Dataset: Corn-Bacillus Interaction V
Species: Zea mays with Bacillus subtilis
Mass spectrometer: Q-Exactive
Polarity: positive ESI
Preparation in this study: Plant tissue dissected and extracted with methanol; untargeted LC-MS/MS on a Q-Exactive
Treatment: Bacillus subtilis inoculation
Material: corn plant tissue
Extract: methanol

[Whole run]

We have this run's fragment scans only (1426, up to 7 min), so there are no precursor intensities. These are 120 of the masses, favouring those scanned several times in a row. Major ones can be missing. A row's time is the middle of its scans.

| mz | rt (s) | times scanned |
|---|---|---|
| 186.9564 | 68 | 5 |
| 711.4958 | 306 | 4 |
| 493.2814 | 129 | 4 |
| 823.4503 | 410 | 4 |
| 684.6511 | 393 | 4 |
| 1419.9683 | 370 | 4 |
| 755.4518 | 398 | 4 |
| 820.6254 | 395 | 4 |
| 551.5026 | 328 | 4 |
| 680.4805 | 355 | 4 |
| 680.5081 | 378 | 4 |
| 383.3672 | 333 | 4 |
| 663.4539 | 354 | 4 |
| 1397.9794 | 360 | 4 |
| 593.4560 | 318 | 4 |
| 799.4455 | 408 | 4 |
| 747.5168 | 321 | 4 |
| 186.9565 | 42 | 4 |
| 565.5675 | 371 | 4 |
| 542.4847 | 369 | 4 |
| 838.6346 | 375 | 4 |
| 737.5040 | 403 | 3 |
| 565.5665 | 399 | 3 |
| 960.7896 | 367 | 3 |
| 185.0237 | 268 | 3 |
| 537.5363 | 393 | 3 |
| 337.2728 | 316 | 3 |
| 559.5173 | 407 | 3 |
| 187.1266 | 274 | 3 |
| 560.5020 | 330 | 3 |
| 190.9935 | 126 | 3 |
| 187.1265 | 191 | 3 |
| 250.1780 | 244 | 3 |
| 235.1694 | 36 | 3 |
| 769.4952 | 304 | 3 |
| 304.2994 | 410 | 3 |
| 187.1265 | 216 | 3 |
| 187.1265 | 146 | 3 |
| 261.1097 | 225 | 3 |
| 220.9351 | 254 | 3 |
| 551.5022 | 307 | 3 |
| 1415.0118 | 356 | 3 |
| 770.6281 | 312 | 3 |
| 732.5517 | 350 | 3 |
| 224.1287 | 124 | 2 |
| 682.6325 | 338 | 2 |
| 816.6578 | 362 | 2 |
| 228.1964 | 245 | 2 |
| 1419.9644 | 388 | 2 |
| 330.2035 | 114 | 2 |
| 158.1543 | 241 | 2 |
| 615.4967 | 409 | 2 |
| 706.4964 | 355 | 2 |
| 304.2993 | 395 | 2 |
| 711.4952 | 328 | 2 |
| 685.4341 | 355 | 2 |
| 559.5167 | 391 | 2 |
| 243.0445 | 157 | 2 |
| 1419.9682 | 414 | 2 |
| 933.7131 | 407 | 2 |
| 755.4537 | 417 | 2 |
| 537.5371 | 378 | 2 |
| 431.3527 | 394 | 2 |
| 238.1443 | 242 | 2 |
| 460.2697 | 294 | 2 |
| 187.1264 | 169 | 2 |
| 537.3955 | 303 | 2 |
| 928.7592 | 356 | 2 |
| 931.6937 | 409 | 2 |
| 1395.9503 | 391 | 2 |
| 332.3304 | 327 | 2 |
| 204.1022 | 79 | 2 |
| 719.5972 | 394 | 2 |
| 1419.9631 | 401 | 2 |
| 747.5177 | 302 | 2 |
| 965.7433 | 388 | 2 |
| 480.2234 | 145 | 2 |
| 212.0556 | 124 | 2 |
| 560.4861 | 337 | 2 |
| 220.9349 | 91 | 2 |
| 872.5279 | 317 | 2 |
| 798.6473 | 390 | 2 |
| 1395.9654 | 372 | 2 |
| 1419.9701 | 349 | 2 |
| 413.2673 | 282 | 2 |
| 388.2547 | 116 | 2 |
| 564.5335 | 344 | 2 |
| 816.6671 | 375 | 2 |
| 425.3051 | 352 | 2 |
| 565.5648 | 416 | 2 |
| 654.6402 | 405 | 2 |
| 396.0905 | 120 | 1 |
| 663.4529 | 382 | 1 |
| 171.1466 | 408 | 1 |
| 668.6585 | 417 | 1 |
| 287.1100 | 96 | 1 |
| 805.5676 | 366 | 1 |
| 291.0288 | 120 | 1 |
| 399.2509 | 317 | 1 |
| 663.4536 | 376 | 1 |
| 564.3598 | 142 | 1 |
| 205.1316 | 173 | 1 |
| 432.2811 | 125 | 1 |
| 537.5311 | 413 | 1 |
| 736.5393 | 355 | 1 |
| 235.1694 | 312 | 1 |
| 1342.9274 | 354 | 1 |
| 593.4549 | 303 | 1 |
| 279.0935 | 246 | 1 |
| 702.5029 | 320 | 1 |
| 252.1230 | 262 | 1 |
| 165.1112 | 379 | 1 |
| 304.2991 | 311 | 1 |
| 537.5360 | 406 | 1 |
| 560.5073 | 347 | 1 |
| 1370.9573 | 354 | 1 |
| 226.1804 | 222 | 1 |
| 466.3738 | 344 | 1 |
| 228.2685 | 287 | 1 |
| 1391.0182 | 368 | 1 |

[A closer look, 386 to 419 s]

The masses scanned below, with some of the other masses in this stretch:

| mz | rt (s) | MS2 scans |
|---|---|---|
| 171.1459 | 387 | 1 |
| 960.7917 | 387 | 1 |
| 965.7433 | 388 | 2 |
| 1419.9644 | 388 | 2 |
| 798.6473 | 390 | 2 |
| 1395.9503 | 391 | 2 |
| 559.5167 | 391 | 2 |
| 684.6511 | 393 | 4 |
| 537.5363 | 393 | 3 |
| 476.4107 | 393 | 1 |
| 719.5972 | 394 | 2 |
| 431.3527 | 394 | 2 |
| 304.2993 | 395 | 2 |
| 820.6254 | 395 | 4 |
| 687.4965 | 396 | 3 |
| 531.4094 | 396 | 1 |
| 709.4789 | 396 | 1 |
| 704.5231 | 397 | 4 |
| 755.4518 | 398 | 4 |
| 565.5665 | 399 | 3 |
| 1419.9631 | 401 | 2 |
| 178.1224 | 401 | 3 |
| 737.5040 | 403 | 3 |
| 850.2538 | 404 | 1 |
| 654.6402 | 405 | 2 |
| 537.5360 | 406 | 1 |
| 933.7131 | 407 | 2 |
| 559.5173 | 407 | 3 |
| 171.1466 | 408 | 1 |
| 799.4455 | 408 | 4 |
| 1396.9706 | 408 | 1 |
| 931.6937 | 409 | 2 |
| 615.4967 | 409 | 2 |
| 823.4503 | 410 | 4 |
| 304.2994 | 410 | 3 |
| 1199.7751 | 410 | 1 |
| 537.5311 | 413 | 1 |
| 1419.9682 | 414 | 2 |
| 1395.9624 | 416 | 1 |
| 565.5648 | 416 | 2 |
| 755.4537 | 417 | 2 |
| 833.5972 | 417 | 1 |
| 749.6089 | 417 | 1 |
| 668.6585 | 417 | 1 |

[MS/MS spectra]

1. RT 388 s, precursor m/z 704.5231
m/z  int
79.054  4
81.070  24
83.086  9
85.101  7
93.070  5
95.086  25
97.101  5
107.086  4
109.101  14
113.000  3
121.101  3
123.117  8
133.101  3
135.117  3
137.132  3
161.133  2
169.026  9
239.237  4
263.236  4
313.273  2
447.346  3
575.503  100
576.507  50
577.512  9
Composition C38H75NO8P+; not identified further.
Fragment ions: 575.503 C37H67O4+; 263.236 C18H31O+; 239.237 C16H31O+; 169.026 C4H10O5P+; 123.117 C9H15+; 109.101 C8H13+; 97.101 C7H13+; 95.086 C7H11+; 93.070 C7H9+; 85.101 C6H13+; 83.086 C6H11+; 81.070 C6H9+

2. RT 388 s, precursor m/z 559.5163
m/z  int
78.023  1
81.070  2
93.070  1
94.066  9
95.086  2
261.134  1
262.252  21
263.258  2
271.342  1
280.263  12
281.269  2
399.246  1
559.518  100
Composition C34H68N2NaO2+; not identified further. This ion alone may not settle the call.
Fragment ions: 559.518 C34H68N2NaO2+ precursor; 262.252 C18H32N+; 95.086 C7H11+; 93.070 C7H9+; 81.070 C6H9+

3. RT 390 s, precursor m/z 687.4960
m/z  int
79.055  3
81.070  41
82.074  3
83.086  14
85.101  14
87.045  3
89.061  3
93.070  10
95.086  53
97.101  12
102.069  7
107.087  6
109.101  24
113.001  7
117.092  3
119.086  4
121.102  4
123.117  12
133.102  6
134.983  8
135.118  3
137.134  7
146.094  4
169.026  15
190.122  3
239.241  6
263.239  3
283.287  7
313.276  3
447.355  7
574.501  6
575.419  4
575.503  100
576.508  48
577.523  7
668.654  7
Ion C38H72O8P+, likely [M+H]+ of C38H71O8P; structure open. Class: Glycerophospholipids.
Fragment ions: 575.503 C37H67O4+; 169.026 C4H10O5P+; 123.117 C9H15+; 119.086 C9H11+; 109.101 C8H13+; 97.101 C7H13+; 95.086 C7H11+; 93.070 C7H9+; 85.101 C6H13+; 83.086 C6H11+; 81.070 C6H9+

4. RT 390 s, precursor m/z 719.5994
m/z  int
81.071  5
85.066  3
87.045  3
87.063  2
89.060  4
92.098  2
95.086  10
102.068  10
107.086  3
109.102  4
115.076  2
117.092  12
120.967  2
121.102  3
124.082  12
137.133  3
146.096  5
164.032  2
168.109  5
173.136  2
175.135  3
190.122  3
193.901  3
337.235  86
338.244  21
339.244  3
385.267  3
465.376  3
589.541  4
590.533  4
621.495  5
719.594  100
Small ions: 95.086 C7H11+, 81.071 C6H9+.

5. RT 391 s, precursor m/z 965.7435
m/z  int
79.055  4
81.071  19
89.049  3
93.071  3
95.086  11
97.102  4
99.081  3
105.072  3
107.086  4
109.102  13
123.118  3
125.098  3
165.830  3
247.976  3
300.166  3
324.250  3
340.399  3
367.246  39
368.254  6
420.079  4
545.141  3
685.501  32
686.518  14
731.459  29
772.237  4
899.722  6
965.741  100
Small ions: 123.118 C9H15+, 109.102 C8H13+, 107.086 C8H11+, 99.081 C6H11O+, 97.102 C7H13+, 95.086 C7H11+, 93.071 C7H9+, 81.071 C6H9+, 79.055 C6H7+.

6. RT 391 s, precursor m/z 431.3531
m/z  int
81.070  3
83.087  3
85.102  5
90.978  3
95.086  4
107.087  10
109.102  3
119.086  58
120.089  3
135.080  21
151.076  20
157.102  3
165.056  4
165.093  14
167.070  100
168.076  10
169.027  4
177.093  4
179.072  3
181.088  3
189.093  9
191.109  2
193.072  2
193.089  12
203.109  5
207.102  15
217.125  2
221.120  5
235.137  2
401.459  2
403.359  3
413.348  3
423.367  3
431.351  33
Composition C28H47O3+; not identified further.
Fragment ions: 431.351 C28H47O3+ precursor; 207.102 C12H15O3+; 167.070 C9H11O3+; 151.076 C9H11O2+; 135.080 C9H11O+; 119.086 C9H11+; 95.086 C7H11+; 85.102 C6H13+
Chance of each structure for C28H46O3 [M+H]+: CC(=CCC1=C(O)C(C)=C(C)C(=O)C1=O)CCCC(C)CCCC(C)CCCC(C)C: 0.12; CC1=C(C)C2=C(CCC(C)(CCCC(C)CCCC(C)CCCC(C)C)O2)C(=O)C1=O: 0.03; Cc1c(O)cc2c(c1C)OC(C)(CCCC(C)CCCC(C)CCCC(C)C)CC2=O: 0.03; not listed: 0.82

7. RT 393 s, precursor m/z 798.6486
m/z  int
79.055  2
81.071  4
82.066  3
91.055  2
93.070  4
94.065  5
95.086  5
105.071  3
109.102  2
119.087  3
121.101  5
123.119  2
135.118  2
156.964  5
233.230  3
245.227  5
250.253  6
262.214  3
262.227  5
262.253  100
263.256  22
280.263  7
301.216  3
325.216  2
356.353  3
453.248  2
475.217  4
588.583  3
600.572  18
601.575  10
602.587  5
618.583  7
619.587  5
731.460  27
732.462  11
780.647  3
Ion C46H88NO9+, likely [M+H]+ of C46H87NO9; structure open. Class: Sphingolipids.
Fragment ions: 618.583 C40H76NO3+; 602.587 C40H76NO2+; 600.572 C40H74NO2+; 280.263 C18H34NO+; 262.253 C18H32N+; 250.253 C17H32N+; 245.227 C18H29+; 121.101 C9H13+; 95.086 C7H11+; 94.065 C6H8N+; 93.070 C7H9+

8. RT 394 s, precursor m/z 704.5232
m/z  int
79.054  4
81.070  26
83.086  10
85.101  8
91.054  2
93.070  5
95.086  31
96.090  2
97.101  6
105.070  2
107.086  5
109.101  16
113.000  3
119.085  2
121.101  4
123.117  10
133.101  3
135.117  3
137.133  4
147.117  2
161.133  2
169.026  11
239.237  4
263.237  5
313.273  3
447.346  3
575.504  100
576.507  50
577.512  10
Composition C38H75NO8P+; not identified further. Class: Glycerophospholipids.
Fragment ions: 575.504 C37H67O4+; 263.237 C18H31O+; 169.026 C4H10O5P+; 123.117 C9H15+; 109.101 C8H13+; 107.086 C8H11+; 97.101 C7H13+; 95.086 C7H11+; 93.070 C7H9+; 85.101 C6H13+; 83.086 C6H11+; 81.070 C6H9+

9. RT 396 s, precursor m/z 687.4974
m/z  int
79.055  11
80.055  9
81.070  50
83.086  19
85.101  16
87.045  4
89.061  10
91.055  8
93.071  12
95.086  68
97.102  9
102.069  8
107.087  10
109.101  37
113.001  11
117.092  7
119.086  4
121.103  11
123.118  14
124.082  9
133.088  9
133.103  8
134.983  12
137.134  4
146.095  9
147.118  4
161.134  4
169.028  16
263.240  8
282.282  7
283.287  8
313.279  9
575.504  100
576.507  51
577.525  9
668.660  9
Ion C38H72O8P+, likely [M+H]+ of C38H71O8P; structure open. Class: Glycerophospholipids.
Fragment ions: 575.504 C37H67O4+; 117.092 C6H13O2+; 109.101 C8H13+; 97.102 C7H13+; 95.086 C7H11+; 93.071 C7H9+; 91.055 C7H7+; 85.101 C6H13+; 83.086 C6H11+; 81.070 C6H9+; 79.055 C6H7+

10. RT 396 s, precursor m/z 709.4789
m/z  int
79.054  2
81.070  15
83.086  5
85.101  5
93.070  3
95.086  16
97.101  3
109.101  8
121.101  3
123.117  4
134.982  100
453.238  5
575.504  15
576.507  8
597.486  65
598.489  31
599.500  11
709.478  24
Ion C38H71NaO8P+, likely [M+Na]+ of C38H71O8P; structure open.
Fragment ions: 709.478 C38H71NaO8P+ precursor; 599.500 C37H68NaO4+; 453.238 C22H39NaO6P+; 134.982 CH5NaO4P+; 123.117 C9H15+; 109.101 C8H13+; 95.086 C7H11+; 85.101 C6H13+; 83.086 C6H11+; 81.070 C6H9+

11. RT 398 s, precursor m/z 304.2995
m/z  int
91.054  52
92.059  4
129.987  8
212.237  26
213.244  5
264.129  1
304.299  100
Benzododecinium, CCCCCCCCCCCC[N+](C)(C)Cc1ccccc1 or a close isomer (C21H38N, [M]+). Class: Benzene and substituted derivatives.
Fragment ions: 304.299 C21H38N+ precursor; 212.237 C14H30N+; 91.054 C7H7+

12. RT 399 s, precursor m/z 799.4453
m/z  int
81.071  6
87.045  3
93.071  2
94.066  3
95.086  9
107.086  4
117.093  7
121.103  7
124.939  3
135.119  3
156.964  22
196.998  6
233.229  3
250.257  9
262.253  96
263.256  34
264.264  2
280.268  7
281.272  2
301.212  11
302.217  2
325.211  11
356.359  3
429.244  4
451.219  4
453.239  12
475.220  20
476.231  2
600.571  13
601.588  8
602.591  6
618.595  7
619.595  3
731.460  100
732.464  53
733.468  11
Small ions: 95.086 C7H11+, 81.071 C6H9+.

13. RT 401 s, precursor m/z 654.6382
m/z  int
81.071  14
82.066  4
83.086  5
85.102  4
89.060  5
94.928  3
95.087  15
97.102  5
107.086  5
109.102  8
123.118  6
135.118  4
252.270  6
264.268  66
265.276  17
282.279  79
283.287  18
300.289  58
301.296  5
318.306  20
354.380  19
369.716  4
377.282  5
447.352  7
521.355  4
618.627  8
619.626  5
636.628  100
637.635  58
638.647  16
Ion C41H84NO4+, likely [M+H]+ of C41H83NO4; structure open. Class: Sphingolipids.
Fragment ions: 636.628 C41H82NO3+; 300.289 C18H38NO2+; 282.279 C18H36NO+; 264.268 C18H34N+; 123.118 C9H15+; 109.102 C8H13+; 107.086 C8H11+; 97.102 C7H13+; 95.087 C7H11+; 85.102 C6H13+; 83.086 C6H11+; 82.066 C5H8N+; 81.071 C6H9+

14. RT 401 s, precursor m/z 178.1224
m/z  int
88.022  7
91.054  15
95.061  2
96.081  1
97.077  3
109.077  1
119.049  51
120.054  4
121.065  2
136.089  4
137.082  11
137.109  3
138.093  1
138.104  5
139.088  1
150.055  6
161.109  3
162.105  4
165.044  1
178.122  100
Composition C11H16NO+; not identified further.
Fragment ions: 178.122 C11H16NO+ precursor; 119.049 C8H7O+; 91.054 C7H7+

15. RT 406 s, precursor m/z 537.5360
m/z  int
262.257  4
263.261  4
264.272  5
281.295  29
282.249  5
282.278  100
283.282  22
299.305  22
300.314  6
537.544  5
[M+H]+ of C34H68N2O2; a weak lead is N-[2-(hexadecanoylamino)ethyl]hexadecanamide, CCCCCCCCCCCCCCCC(=O)NCCNC(=O)CCCCCCCCCCCCCCC or something close to it. Class: Fatty Acyls.
Fragment ions: 299.305 C18H39N2O+; 282.278 C18H36NO+; 281.295 C18H37N2+

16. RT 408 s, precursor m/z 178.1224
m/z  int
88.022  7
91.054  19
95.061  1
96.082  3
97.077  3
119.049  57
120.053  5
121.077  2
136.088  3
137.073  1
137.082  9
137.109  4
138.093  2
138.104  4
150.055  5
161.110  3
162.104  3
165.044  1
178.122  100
Composition C11H16NO+; not identified further.
Fragment ions: 178.122 C11H16NO+ precursor; 119.049 C8H7O+; 96.082 C6H10N+; 91.054 C7H7+

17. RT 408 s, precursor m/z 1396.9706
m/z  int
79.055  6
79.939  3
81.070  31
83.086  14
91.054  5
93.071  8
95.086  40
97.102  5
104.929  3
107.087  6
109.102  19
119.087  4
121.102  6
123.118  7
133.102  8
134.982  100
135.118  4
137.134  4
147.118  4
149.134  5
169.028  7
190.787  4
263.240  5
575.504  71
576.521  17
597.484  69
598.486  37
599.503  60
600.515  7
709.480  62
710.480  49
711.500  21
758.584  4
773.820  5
Small ions: 123.118 C9H15+, 97.102 C7H13+, 95.086 C7H11+, 93.071 C7H9+, 91.054 C7H7+, 83.086 C6H11+, 81.070 C6H9+, 79.055 C6H7+.

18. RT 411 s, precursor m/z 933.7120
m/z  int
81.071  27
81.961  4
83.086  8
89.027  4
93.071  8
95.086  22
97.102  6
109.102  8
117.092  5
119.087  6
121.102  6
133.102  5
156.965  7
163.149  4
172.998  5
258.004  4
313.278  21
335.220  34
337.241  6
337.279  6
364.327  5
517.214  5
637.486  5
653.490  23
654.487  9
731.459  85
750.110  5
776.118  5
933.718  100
Small ions: 97.102 C7H13+, 95.086 C7H11+, 93.071 C7H9+, 83.086 C6H11+, 81.071 C6H9+.

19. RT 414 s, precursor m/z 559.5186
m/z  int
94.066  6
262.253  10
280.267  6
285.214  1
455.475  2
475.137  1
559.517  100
Appears at about the same time as scan 15, and the two masses fit one molecule, C34H68N2O2, as [M+H]+ there and [M+Na]+ here. [M+Na]+ of C34H68N2O2; a weak lead is N-[2-(hexadecanoylamino)ethyl]hexadecanamide, CCCCCCCCCCCCCCCC(=O)NCCNC(=O)CCCCCCCCCCCCCCC or something close to it. Class: Fatty Acyls. This ion alone may not settle the call.
Fragment ions: 559.517 C34H68N2NaO2+ precursor; 262.253 C18H32N+; 94.066 C6H8N+

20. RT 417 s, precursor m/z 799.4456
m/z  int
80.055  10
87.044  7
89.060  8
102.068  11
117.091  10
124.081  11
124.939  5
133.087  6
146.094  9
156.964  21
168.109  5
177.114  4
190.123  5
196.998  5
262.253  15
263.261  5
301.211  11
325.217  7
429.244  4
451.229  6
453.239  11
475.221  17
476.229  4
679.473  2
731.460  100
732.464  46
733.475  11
Small ions: 89.060 C4H9O2+, 87.044 C4H7O2+.

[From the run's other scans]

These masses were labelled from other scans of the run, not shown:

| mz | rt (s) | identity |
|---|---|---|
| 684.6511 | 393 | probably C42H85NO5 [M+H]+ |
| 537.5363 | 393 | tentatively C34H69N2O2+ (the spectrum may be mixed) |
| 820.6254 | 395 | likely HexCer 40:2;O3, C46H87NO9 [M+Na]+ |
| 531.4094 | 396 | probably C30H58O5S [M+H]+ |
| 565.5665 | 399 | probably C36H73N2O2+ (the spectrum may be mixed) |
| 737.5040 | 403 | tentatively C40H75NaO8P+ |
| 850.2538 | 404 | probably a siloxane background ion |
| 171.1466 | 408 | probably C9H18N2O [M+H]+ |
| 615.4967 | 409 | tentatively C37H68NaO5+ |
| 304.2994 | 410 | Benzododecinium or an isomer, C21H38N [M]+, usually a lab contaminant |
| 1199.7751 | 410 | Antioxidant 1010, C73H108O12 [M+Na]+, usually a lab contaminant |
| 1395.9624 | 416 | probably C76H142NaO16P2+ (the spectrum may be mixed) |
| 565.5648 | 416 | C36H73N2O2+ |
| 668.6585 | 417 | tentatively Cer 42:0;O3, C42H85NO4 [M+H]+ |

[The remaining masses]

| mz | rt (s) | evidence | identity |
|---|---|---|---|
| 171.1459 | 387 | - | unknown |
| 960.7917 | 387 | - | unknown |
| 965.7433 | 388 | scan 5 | unknown |
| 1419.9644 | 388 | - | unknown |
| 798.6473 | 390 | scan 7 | probably C46H87NO9 [M+H]+ |
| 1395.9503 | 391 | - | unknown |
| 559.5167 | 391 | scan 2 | probably C34H68N2NaO2+ |
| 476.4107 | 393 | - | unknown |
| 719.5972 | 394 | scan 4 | unknown |
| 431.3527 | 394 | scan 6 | C28H47O3+ |
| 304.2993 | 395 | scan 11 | Benzododecinium or an isomer, C21H38N [M]+, usually a lab contaminant |
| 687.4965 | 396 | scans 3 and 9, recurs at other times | probably C38H71O8P [M+H]+ (perhaps background, or a peak's tail) |
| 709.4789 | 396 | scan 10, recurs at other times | probably C38H71O8P [M+Na]+ (perhaps background, or a peak's tail) |
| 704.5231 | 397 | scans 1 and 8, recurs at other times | C38H75NO8P+ (perhaps background, or a peak's tail) |
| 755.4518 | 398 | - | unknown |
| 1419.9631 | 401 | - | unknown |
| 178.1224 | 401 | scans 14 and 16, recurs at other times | C11H16NO+ (perhaps background, or a peak's tail) |
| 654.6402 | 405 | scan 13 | probably C41H83NO4 [M+H]+ |
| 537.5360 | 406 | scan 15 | tentatively N-[2-(hexadecanoylamino)ethyl]hexadecanamide or an isomer, C34H68N2O2 [M+H]+, usually a lab contaminant |
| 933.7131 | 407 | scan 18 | unknown |
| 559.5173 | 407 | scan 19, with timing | probably [M+Na]+ of the molecule that gives 537.5360 (tentatively N-[2-(hexadecanoylamino)ethyl]hexadecanamide or an isomer), usually a lab contaminant |
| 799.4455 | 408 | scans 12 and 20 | unknown |
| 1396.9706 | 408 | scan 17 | unknown |
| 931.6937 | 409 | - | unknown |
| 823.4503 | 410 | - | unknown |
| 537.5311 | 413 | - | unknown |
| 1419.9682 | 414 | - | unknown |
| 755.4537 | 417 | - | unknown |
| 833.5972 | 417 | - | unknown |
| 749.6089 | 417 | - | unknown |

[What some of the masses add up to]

- At 406 s, 2 masses probably come from one molecule, tentatively N-[2-(hexadecanoylamino)ethyl]hexadecanamide or an isomer (C34H68N2O2), usually a lab contaminant: 537.5360 [M+H]+ and 559.5173 [M+Na]+.